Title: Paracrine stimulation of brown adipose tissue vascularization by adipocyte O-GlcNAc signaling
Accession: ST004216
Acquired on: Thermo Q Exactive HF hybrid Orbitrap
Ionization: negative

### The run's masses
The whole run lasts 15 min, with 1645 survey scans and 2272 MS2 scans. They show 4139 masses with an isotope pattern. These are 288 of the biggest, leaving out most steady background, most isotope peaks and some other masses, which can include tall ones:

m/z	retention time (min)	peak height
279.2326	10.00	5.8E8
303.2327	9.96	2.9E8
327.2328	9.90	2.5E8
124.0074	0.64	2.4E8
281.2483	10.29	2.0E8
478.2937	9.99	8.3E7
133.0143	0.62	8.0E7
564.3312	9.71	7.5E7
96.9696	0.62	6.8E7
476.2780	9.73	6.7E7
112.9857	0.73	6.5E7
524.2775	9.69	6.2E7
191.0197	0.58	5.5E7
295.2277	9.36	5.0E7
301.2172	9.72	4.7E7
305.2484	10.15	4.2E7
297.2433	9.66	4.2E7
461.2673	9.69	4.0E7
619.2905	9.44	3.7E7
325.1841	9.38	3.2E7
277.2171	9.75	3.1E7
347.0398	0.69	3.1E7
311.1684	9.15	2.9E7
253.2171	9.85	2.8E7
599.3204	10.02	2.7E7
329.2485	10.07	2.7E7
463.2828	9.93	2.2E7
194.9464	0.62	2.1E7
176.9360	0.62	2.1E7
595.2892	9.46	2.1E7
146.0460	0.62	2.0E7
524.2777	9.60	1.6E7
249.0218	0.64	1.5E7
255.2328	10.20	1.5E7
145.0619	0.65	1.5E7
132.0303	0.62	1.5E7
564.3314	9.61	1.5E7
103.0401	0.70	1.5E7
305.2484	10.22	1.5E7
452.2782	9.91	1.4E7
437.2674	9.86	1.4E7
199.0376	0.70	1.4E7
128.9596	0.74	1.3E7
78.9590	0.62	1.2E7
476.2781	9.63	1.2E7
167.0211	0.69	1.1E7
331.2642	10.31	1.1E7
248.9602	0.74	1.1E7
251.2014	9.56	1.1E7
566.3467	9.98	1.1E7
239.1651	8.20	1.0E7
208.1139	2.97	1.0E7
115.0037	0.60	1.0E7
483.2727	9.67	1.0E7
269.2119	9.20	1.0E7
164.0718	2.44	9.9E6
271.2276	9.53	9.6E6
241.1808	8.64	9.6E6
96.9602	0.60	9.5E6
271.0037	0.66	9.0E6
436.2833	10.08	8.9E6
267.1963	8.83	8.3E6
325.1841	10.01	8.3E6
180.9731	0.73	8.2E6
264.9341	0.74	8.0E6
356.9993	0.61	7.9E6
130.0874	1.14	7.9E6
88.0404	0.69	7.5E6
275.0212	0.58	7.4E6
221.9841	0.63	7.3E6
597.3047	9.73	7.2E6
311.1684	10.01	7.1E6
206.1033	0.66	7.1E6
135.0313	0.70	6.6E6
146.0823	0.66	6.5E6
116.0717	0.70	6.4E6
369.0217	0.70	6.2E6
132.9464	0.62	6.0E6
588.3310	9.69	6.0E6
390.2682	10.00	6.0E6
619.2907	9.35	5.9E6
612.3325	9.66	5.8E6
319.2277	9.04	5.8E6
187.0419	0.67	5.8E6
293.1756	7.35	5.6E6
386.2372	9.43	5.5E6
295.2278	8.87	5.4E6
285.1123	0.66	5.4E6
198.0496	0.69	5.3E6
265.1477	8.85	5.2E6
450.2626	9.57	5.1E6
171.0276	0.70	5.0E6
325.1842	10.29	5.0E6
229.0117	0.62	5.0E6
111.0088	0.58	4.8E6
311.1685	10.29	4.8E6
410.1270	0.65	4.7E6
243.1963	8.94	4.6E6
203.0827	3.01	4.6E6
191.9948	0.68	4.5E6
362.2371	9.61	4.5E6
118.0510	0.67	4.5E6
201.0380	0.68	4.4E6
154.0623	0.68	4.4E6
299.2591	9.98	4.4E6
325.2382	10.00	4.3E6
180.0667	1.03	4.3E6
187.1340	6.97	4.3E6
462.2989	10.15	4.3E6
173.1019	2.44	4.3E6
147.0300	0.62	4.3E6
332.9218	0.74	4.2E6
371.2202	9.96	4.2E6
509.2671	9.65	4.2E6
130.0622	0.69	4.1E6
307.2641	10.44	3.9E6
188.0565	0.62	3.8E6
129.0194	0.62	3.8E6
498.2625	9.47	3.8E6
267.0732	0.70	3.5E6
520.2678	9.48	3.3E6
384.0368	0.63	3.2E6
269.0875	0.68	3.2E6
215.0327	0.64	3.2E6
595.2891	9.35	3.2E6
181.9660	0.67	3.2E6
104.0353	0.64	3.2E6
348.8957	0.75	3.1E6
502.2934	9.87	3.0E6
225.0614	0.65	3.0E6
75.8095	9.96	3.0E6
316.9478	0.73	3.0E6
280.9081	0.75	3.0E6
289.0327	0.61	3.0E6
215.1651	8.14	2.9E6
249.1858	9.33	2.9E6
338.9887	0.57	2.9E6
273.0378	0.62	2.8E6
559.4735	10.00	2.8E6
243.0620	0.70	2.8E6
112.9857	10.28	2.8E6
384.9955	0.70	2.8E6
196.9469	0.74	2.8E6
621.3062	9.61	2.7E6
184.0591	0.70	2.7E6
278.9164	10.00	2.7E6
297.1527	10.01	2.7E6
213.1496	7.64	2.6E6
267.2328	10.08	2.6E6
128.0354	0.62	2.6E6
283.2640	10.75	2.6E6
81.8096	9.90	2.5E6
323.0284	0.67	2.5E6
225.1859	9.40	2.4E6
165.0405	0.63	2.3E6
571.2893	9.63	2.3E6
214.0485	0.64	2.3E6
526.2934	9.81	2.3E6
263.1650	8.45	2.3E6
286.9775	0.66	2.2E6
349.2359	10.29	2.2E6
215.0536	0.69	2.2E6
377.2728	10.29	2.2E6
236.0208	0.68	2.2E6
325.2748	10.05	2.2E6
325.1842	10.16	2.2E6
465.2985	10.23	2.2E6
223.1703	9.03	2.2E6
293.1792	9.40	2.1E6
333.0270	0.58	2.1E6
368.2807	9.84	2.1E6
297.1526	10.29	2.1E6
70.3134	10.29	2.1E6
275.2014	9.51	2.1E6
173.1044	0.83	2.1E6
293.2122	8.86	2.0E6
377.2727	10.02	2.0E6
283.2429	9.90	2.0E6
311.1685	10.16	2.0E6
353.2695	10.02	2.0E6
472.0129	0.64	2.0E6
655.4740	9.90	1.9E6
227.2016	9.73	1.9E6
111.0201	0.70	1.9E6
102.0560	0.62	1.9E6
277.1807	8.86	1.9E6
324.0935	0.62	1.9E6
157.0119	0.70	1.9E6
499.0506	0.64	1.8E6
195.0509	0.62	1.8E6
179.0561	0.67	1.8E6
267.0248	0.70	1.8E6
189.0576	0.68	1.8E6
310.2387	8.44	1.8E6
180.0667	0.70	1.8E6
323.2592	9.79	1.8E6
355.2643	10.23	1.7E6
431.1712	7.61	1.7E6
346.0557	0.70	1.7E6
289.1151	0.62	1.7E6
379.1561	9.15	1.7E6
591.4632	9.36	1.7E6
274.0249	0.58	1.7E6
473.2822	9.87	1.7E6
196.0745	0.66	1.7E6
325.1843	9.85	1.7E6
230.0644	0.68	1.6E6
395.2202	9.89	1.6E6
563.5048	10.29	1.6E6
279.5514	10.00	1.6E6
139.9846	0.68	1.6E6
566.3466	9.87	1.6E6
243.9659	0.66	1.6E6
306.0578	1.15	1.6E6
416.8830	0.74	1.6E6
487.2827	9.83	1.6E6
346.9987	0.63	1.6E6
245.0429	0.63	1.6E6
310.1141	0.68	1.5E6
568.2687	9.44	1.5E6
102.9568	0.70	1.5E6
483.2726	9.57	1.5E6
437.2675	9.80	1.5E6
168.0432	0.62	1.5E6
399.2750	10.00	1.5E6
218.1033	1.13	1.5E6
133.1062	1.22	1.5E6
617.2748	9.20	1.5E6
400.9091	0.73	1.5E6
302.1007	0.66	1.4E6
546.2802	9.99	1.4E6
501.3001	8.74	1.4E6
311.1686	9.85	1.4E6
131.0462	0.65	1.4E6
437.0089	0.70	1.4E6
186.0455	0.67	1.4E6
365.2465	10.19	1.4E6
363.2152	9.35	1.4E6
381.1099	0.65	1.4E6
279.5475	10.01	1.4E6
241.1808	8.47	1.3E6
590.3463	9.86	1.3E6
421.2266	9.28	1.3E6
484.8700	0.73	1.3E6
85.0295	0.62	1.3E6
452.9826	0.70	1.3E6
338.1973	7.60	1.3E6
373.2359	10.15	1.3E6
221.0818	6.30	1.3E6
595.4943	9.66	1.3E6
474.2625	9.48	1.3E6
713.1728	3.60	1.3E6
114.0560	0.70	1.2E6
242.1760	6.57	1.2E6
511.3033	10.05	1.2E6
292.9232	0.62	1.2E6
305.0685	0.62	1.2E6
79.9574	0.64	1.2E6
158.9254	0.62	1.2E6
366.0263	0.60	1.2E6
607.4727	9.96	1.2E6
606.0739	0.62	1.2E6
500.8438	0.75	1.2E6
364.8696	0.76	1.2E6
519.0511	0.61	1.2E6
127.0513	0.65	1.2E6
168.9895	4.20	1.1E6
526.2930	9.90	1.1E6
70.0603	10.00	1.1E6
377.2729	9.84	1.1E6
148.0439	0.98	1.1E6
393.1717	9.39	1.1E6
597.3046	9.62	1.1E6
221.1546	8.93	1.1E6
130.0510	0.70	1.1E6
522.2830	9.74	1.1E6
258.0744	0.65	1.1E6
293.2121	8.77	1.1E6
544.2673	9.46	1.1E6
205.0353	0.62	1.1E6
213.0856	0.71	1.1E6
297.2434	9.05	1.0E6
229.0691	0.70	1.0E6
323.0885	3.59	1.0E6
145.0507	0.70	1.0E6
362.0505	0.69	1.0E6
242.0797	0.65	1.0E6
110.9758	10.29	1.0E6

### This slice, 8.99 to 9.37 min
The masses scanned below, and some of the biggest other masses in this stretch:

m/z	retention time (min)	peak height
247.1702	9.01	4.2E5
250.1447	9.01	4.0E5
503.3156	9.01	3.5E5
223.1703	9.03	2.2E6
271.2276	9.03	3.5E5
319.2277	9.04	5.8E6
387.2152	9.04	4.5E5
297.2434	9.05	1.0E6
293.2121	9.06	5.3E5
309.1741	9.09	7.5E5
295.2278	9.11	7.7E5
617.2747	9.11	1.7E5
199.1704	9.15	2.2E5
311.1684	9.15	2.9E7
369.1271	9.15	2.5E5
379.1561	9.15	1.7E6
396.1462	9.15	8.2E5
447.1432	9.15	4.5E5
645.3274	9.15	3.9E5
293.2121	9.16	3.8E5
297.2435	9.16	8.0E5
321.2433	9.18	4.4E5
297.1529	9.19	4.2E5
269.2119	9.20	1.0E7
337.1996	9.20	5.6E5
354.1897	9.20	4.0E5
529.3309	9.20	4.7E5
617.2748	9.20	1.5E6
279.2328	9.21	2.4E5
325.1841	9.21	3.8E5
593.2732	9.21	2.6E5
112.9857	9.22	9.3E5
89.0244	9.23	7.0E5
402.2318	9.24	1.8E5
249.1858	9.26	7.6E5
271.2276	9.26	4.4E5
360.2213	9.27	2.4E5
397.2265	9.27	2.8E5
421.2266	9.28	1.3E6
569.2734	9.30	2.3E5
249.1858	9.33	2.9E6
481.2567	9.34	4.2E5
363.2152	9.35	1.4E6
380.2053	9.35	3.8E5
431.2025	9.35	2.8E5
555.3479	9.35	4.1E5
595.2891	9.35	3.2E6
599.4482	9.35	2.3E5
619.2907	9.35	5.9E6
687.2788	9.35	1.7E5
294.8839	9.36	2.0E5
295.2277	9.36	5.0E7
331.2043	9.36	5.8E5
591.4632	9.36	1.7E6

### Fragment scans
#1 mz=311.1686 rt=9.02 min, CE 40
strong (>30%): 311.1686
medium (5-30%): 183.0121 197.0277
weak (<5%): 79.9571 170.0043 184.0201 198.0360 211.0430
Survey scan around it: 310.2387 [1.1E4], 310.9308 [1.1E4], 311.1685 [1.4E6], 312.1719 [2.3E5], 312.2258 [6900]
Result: Composition C17H27O3S-; not identified further. Likely class: Benzene and substituted derivatives.
Peaks: 183.0121 = C8H7O3S- | 197.0277 = C9H9O3S- | 311.1686 = precursor

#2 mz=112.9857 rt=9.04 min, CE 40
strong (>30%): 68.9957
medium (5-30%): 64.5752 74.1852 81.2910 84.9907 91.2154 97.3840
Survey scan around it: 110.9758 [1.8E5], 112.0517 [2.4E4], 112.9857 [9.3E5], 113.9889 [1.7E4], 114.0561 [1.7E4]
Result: Tentatively Trifluoroacetic acid, O=C(O)C(F)(F)F or a related isomer (C2HF3O2, [M-H]-).
Structure candidates for C2HF3O2 [M-H]-, most likely first: 0.48 Trifluoroacetic acid, O=C(O)C(F)(F)F | 0.52 not listed
Peaks: 68.9957 = CF3- | 84.9907 = CF3O-

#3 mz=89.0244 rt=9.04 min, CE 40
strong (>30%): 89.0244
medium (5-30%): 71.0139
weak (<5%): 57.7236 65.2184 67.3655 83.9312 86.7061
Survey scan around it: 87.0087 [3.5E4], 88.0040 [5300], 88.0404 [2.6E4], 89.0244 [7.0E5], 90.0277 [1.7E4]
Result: Composition C3H5O3-; not identified further. A better scan would help confirm this.

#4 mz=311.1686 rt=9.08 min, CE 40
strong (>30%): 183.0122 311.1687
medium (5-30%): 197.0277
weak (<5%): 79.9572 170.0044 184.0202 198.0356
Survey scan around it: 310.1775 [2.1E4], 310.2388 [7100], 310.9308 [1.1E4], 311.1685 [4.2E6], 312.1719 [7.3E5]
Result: Composition C17H27O3S-; not identified further. Likely class: Benzene and substituted derivatives.
Peaks: 183.0122 = C8H7O3S- | 197.0277 = C9H9O3S- | 311.1687 = precursor

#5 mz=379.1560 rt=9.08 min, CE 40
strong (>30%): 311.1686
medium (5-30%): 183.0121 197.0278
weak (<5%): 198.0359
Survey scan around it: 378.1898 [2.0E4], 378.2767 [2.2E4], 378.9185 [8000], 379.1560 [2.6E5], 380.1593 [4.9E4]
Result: Appears at about the same time as scan 1, and the two masses fit one molecule, C17H28O3S, as [M-H]- there and [M-H+HCOONa]- here. So this ion is probably C18H28NaO5S-.
Peaks: 183.0121 = C8H7O3S- | 197.0278 = C9H9O3S- | 311.1686 = C17H27O3S-

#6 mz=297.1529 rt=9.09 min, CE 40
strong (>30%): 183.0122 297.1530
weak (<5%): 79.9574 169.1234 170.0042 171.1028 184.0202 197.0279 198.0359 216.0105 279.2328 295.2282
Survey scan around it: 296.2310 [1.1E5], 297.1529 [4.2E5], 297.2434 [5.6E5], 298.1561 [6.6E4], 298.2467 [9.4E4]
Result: Likely formula C16H26O3S ([M-H]-, ion C16H25O3S-). Likely class: Benzene and substituted derivatives.
Structure candidates for C16H26O3S [M-H]-, most likely first: 0.13 4-decan-3-ylbenzenesulfonic acid, CCCCCCCC(CC)c1ccc(S(=O)(=O)O)cc1 | 0.07 4-decan-2-ylbenzenesulfonic acid, CCCCCCCCC(C)c1ccc(S(=O)(=O)O)cc1 | 0.05 4-decylbenzenesulfonic acid, CCCCCCCCCCc1ccc(S(=O)(=O)O)cc1 | 0.04 4-decan-5-ylbenzenesulfonic acid, CCCCCC(CCCC)c1ccc(S(=O)(=O)O)cc1 | 0.04 C10-LAS, CCCCCCC(CCC)c1ccc(S(=O)(=O)O)cc1 | 0.67 not listed
Peaks: 183.0122 = C8H7O3S- | 184.0202 = C8H8O3S-• | 297.1530 = precursor

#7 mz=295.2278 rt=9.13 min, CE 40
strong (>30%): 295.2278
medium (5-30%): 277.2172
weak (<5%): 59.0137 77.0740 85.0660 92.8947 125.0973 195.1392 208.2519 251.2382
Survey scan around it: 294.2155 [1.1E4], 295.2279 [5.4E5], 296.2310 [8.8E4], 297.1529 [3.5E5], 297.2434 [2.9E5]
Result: Likely formula C18H32O3 ([M-H]-, ion C18H31O3-). Likely class: Fatty Acyls.
Peaks: 59.0137 = C2H3O2- | 85.0660 = C5H9O- | 125.0973 = C8H13O- | 195.1392 = C12H19O2- | 251.2382 = C17H31O- | 277.2172 = C18H29O2- | 295.2278 = precursor

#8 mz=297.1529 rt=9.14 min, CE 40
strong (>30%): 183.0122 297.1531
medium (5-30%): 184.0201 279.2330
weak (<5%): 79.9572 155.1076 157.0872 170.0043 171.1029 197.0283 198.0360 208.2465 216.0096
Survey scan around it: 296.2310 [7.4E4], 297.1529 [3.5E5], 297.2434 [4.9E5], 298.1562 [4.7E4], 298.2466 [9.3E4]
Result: Reads as metal adduct ion. The spectrum may be mixed.

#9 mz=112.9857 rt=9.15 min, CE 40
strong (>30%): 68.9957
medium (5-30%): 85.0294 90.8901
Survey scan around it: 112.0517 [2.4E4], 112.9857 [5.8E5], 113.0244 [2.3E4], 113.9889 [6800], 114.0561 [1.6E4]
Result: Tentatively Trifluoroacetic acid, O=C(O)C(F)(F)F (C2HF3O2, [M-H]-). Likely class: Carboxylic acids and derivatives.
Structure candidates for C2HF3O2 [M-H]-, most likely first: 0.60 Trifluoroacetic acid, O=C(O)C(F)(F)F | 0.10 2,2-difluoro-2-hydroxyacetyl fluoride, O=C(F)C(O)(F)F | 0.05 difluoromethyl carbonofluoridate, O=C(F)OC(F)F | 0.25 not listed
Peaks: 68.9957 = CF3-

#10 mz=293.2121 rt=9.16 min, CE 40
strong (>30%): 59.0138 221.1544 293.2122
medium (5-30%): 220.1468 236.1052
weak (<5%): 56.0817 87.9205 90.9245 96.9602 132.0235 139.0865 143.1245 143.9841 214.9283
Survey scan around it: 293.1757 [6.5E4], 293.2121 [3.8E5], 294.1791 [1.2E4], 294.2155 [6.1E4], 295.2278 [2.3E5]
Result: Best ion formula, uncertain: C18H29O3-. A better scan would help confirm this.
Peaks: 59.0138 = C2H3O2- | 220.1468 = C14H20O2-• | 221.1544 = C14H21O2- | 293.2122 = precursor

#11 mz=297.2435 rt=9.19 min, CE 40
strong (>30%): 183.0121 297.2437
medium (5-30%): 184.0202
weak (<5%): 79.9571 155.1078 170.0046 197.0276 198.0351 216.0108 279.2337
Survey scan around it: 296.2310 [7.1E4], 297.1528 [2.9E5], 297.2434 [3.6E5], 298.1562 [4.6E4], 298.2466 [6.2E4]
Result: Likely formula C18H34O3 ([M-H]-, ion C18H33O3-).

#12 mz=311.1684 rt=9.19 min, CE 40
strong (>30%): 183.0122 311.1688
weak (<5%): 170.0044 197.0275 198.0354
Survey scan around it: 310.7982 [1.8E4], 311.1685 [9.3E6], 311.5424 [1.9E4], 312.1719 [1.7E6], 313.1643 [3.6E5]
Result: Appears at about the same time as scan 5, and together they fit one molecule, C17H28O3S, as [M-H+HCOONa]- there and [M-H]- here. That would make the ion C17H27O3S-.
Peaks: 183.0122 = C8H7O3S- | 311.1688 = precursor

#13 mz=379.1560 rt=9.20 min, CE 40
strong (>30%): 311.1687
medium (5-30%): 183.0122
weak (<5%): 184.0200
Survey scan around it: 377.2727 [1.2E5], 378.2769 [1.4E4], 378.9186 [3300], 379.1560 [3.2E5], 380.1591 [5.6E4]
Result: Comes out with scan 1, and together they fit one molecule, C17H28O3S, as [M-H]- there and [M-H+HCOONa]- here. The ion is then C18H28NaO5S-.
Peaks: 183.0122 = C8H7O3S- | 311.1687 = C17H27O3S-

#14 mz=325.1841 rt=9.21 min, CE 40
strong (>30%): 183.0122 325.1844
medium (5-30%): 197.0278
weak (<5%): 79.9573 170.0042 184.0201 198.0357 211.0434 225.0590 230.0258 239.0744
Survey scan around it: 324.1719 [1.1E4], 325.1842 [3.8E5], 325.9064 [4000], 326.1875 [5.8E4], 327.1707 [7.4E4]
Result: Tentatively 4-dodecan-6-ylbenzenesulfonic acid, CCCCCCC(CCCCC)c1ccc(S(=O)(=O)O)cc1 or a related isomer (C18H30O3S, [M-H]-). Likely class: Benzene and substituted derivatives.
Peaks: 183.0122 = C8H7O3S- | 197.0278 = C9H9O3S- | 211.0434 = C10H11O3S- | 325.1844 = precursor

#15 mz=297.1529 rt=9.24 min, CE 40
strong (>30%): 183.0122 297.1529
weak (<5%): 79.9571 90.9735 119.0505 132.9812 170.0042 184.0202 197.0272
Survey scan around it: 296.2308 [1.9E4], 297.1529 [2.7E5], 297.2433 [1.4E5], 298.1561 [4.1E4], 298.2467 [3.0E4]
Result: Likely formula C16H26O3S ([M-H]-, ion C16H25O3S-). Likely class: Benzene and substituted derivatives.
Structure candidates for C16H26O3S [M-H]-, most likely first: 0.13 4-decan-3-ylbenzenesulfonic acid, CCCCCCCC(CC)c1ccc(S(=O)(=O)O)cc1 | 0.07 4-decan-2-ylbenzenesulfonic acid, CCCCCCCCC(C)c1ccc(S(=O)(=O)O)cc1 | 0.05 4-decylbenzenesulfonic acid, CCCCCCCCCCc1ccc(S(=O)(=O)O)cc1 | 0.04 4-decan-5-ylbenzenesulfonic acid, CCCCCC(CCCC)c1ccc(S(=O)(=O)O)cc1 | 0.04 C10-LAS, CCCCCCC(CCC)c1ccc(S(=O)(=O)O)cc1 | 0.67 not listed
Peaks: 183.0122 = C8H7O3S- | 184.0202 = C8H8O3S-• | 297.1529 = precursor

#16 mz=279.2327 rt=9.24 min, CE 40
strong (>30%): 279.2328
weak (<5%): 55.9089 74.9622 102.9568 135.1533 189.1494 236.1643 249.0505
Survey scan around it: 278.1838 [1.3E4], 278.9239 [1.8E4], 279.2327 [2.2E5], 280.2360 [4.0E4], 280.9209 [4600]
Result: Best ion formula, uncertain: C18H31O2-.

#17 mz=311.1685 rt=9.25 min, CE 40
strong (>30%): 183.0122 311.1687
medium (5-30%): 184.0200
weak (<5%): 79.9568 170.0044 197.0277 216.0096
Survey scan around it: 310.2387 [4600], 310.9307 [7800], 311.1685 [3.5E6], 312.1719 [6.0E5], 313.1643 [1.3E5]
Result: Appears at about the same time as scan 5, and the two masses fit one molecule, C17H28O3S, as [M-H+HCOONa]- there and [M-H]- here. The ion is then C17H27O3S-.
Peaks: 183.0122 = C8H7O3S- | 184.0200 = C8H8O3S-• | 311.1687 = precursor

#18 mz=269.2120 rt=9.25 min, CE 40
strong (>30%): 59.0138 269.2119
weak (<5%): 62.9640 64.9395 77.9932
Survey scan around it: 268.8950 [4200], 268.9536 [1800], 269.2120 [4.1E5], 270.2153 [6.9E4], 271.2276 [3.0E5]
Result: Best ion formula, uncertain: C16H29O3-.
Peaks: 59.0138 = C2H3O2- | 269.2119 = precursor

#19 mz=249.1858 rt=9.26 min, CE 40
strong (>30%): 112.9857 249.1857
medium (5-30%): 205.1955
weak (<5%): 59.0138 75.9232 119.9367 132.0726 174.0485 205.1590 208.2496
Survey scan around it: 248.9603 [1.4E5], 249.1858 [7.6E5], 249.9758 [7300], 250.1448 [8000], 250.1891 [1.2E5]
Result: Composition C16H25O2-; not identified further.

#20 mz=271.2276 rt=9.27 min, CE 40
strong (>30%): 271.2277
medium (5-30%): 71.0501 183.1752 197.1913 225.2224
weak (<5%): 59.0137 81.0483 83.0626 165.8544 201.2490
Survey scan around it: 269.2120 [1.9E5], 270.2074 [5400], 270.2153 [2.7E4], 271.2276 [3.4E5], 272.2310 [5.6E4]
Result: Composition C16H31O3-; not identified further. Likely class: Fatty Acyls.
Peaks: 59.0137 = C2H3O2- | 71.0501 = C4H7O- | 183.1752 = C12H23O- | 197.1913 = C13H25O- | 225.2224 = C15H29O- | 271.2277 = precursor

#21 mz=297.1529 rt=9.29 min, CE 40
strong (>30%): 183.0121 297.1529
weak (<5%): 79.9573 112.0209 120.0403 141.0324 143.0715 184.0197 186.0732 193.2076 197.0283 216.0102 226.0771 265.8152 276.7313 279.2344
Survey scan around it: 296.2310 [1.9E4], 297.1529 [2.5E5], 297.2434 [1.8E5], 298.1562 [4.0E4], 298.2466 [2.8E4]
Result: Likely formula C16H26O3S ([M-H]-, ion C16H25O3S-). Likely class: Benzene and substituted derivatives.
Structure candidates for C16H26O3S [M-H]-, most likely first: 0.12 4-decan-3-ylbenzenesulfonic acid, CCCCCCCC(CC)c1ccc(S(=O)(=O)O)cc1 | 0.07 4-decan-2-ylbenzenesulfonic acid, CCCCCCCCC(C)c1ccc(S(=O)(=O)O)cc1 | 0.05 4-decylbenzenesulfonic acid, CCCCCCCCCCc1ccc(S(=O)(=O)O)cc1 | 0.04 4-decan-5-ylbenzenesulfonic acid, CCCCCC(CCCC)c1ccc(S(=O)(=O)O)cc1 | 0.04 C10-LAS, CCCCCCC(CCC)c1ccc(S(=O)(=O)O)cc1 | 0.68 not listed
Peaks: 143.0715 = C7H11O3- | 183.0121 = C8H7O3S- | 197.0283 = C9H9O3S- | 297.1529 = precursor

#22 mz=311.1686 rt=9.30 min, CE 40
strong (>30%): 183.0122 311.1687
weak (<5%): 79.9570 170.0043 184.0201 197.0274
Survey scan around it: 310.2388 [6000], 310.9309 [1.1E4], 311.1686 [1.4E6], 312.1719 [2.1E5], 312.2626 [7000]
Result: This mass peaks at the same time as that of scan 5, and together they fit one molecule, C17H28O3S, as [M-H+HCOONa]- there and [M-H]- here. That would make the ion C17H27O3S-.
Peaks: 183.0122 = C8H7O3S- | 311.1687 = precursor

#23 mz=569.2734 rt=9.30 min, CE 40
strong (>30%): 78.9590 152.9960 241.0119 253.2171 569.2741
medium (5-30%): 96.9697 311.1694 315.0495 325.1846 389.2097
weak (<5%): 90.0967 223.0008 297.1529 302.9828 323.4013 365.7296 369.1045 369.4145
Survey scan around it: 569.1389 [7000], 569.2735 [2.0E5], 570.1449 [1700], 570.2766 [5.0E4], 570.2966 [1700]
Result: LPI 16:1, C25H47O12P, [M-H]-; lysophosphatidylinositol by its class-specific fragments.
Peaks: 78.9590 = O3P- | 96.9697 = H2O4P- | 152.9960 = C3H6O5P- | 241.0119 = C6H10O8P- | 253.2171 = C16H29O2- | 315.0495 = C9H16O10P- | 389.2097 = C19H34O6P- | 569.2741 = precursor

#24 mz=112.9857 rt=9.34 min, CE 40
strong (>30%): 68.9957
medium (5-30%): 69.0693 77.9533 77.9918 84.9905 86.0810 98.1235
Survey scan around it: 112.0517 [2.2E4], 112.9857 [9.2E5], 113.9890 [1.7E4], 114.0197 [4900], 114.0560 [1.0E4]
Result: Likely formula C2HF3O2 ([M-H]-, ion C2F3O2-). Likely class: Carboxylic acids and derivatives.
Structure candidates for C2HF3O2 [M-H]-, most likely first: 0.46 Trifluoroacetic acid, O=C(O)C(F)(F)F | 0.20 2,2-difluoro-2-hydroxyacetyl fluoride, O=C(F)C(O)(F)F | 0.03 difluoromethyl carbonofluoridate, O=C(F)OC(F)F | 0.31 not listed
Peaks: 68.9957 = CF3- | 84.9905 = CF3O-

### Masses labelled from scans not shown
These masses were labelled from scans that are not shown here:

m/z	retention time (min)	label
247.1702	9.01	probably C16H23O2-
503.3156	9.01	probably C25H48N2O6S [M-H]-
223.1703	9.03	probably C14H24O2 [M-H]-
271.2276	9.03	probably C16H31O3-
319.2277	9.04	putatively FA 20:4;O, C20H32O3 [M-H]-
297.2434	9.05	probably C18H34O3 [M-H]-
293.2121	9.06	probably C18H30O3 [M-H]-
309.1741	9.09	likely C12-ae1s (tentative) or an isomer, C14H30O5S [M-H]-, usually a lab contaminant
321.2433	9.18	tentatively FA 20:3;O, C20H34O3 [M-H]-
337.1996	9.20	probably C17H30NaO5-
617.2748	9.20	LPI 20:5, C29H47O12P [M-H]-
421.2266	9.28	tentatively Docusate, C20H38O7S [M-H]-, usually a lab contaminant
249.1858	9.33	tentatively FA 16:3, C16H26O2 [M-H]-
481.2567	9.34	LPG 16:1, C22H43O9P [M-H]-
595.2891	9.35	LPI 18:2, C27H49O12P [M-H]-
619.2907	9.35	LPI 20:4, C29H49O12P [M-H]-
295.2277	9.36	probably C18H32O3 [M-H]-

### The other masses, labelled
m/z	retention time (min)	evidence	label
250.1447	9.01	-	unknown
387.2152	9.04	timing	probably [M-H+HCOONa]- of the molecule that gives 319.2277 (putatively FA 20:4;O)
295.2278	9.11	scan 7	probably C18H32O3 [M-H]-
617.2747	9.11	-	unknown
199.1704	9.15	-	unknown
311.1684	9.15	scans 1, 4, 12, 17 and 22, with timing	probably [M-H]- of the molecule that gives 379.1561 (C17H28O3S)
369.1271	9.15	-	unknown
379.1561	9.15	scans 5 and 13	probably C17H28O3S [M-H+HCOONa]-
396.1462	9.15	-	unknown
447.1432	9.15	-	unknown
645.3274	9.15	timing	probably [2M+Na-2H]- of the molecule that gives 379.1561 (C17H28O3S)
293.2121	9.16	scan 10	tentatively C18H29O3-
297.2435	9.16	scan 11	probably C18H34O3 [M-H]-
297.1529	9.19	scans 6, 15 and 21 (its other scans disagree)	probably C16H26O3S [M-H]-
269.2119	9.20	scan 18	tentatively C16H29O3-
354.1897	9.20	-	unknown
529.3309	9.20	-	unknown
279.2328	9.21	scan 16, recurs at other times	tentatively C18H31O2- (perhaps background, or a peak's tail)
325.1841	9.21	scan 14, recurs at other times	tentatively 4-dodecan-6-ylbenzenesulfonic acid or an isomer, C18H30O3S [M-H]-, usually a lab contaminant (perhaps background, or a peak's tail)
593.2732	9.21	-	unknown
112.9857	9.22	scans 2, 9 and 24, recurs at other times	tentatively Trifluoroacetic acid or an isomer, C2HF3O2 [M-H]-, usually a lab contaminant (perhaps background, or a peak's tail)
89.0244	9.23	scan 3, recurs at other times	probably C3H5O3- (perhaps background, or a peak's tail)
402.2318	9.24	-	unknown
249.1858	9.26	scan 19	probably C16H25O2-
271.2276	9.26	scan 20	C16H31O3-
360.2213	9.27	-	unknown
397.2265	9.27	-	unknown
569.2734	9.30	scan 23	LPI 16:1, C25H47O12P [M-H]-
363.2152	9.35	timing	probably [M-H+HCOONa]- of the molecule that gives 295.2277 (C18H32O3)
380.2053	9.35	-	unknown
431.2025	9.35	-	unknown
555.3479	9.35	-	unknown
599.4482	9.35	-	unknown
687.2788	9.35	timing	probably [M-H+HCOONa]- of the molecule that gives 619.2907 (LPI 20:4)
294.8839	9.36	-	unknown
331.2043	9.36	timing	probably [M+Cl]- of the molecule that gives 295.2277 (C18H32O3)
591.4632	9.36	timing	probably [2M-H]- of the molecule that gives 295.2277 (C18H32O3)

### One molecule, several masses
- At 9.04 min, 2 masses probably come from one molecule, putatively FA 20:4;O (C20H32O3): 319.2277 [M-H]- and 387.2152 [M-H+HCOONa]-.
- At 9.15 min, 3 masses probably come from one molecule, C17H28O3S: 379.1561 [M-H+HCOONa]-, 311.1684 [M-H]- and 645.3274 [2M+Na-2H]-.
- At 9.35 min, 2 masses probably come from one molecule, LPI 20:4 (C29H49O12P): 619.2907 [M-H]- and 687.2788 [M-H+HCOONa]-.
- At 9.36 min, 4 masses probably come from one molecule, C18H32O3: 295.2277 [M-H]-, 331.2043 [M+Cl]-, 363.2152 [M-H+HCOONa]- and 591.4632 [2M-H]-.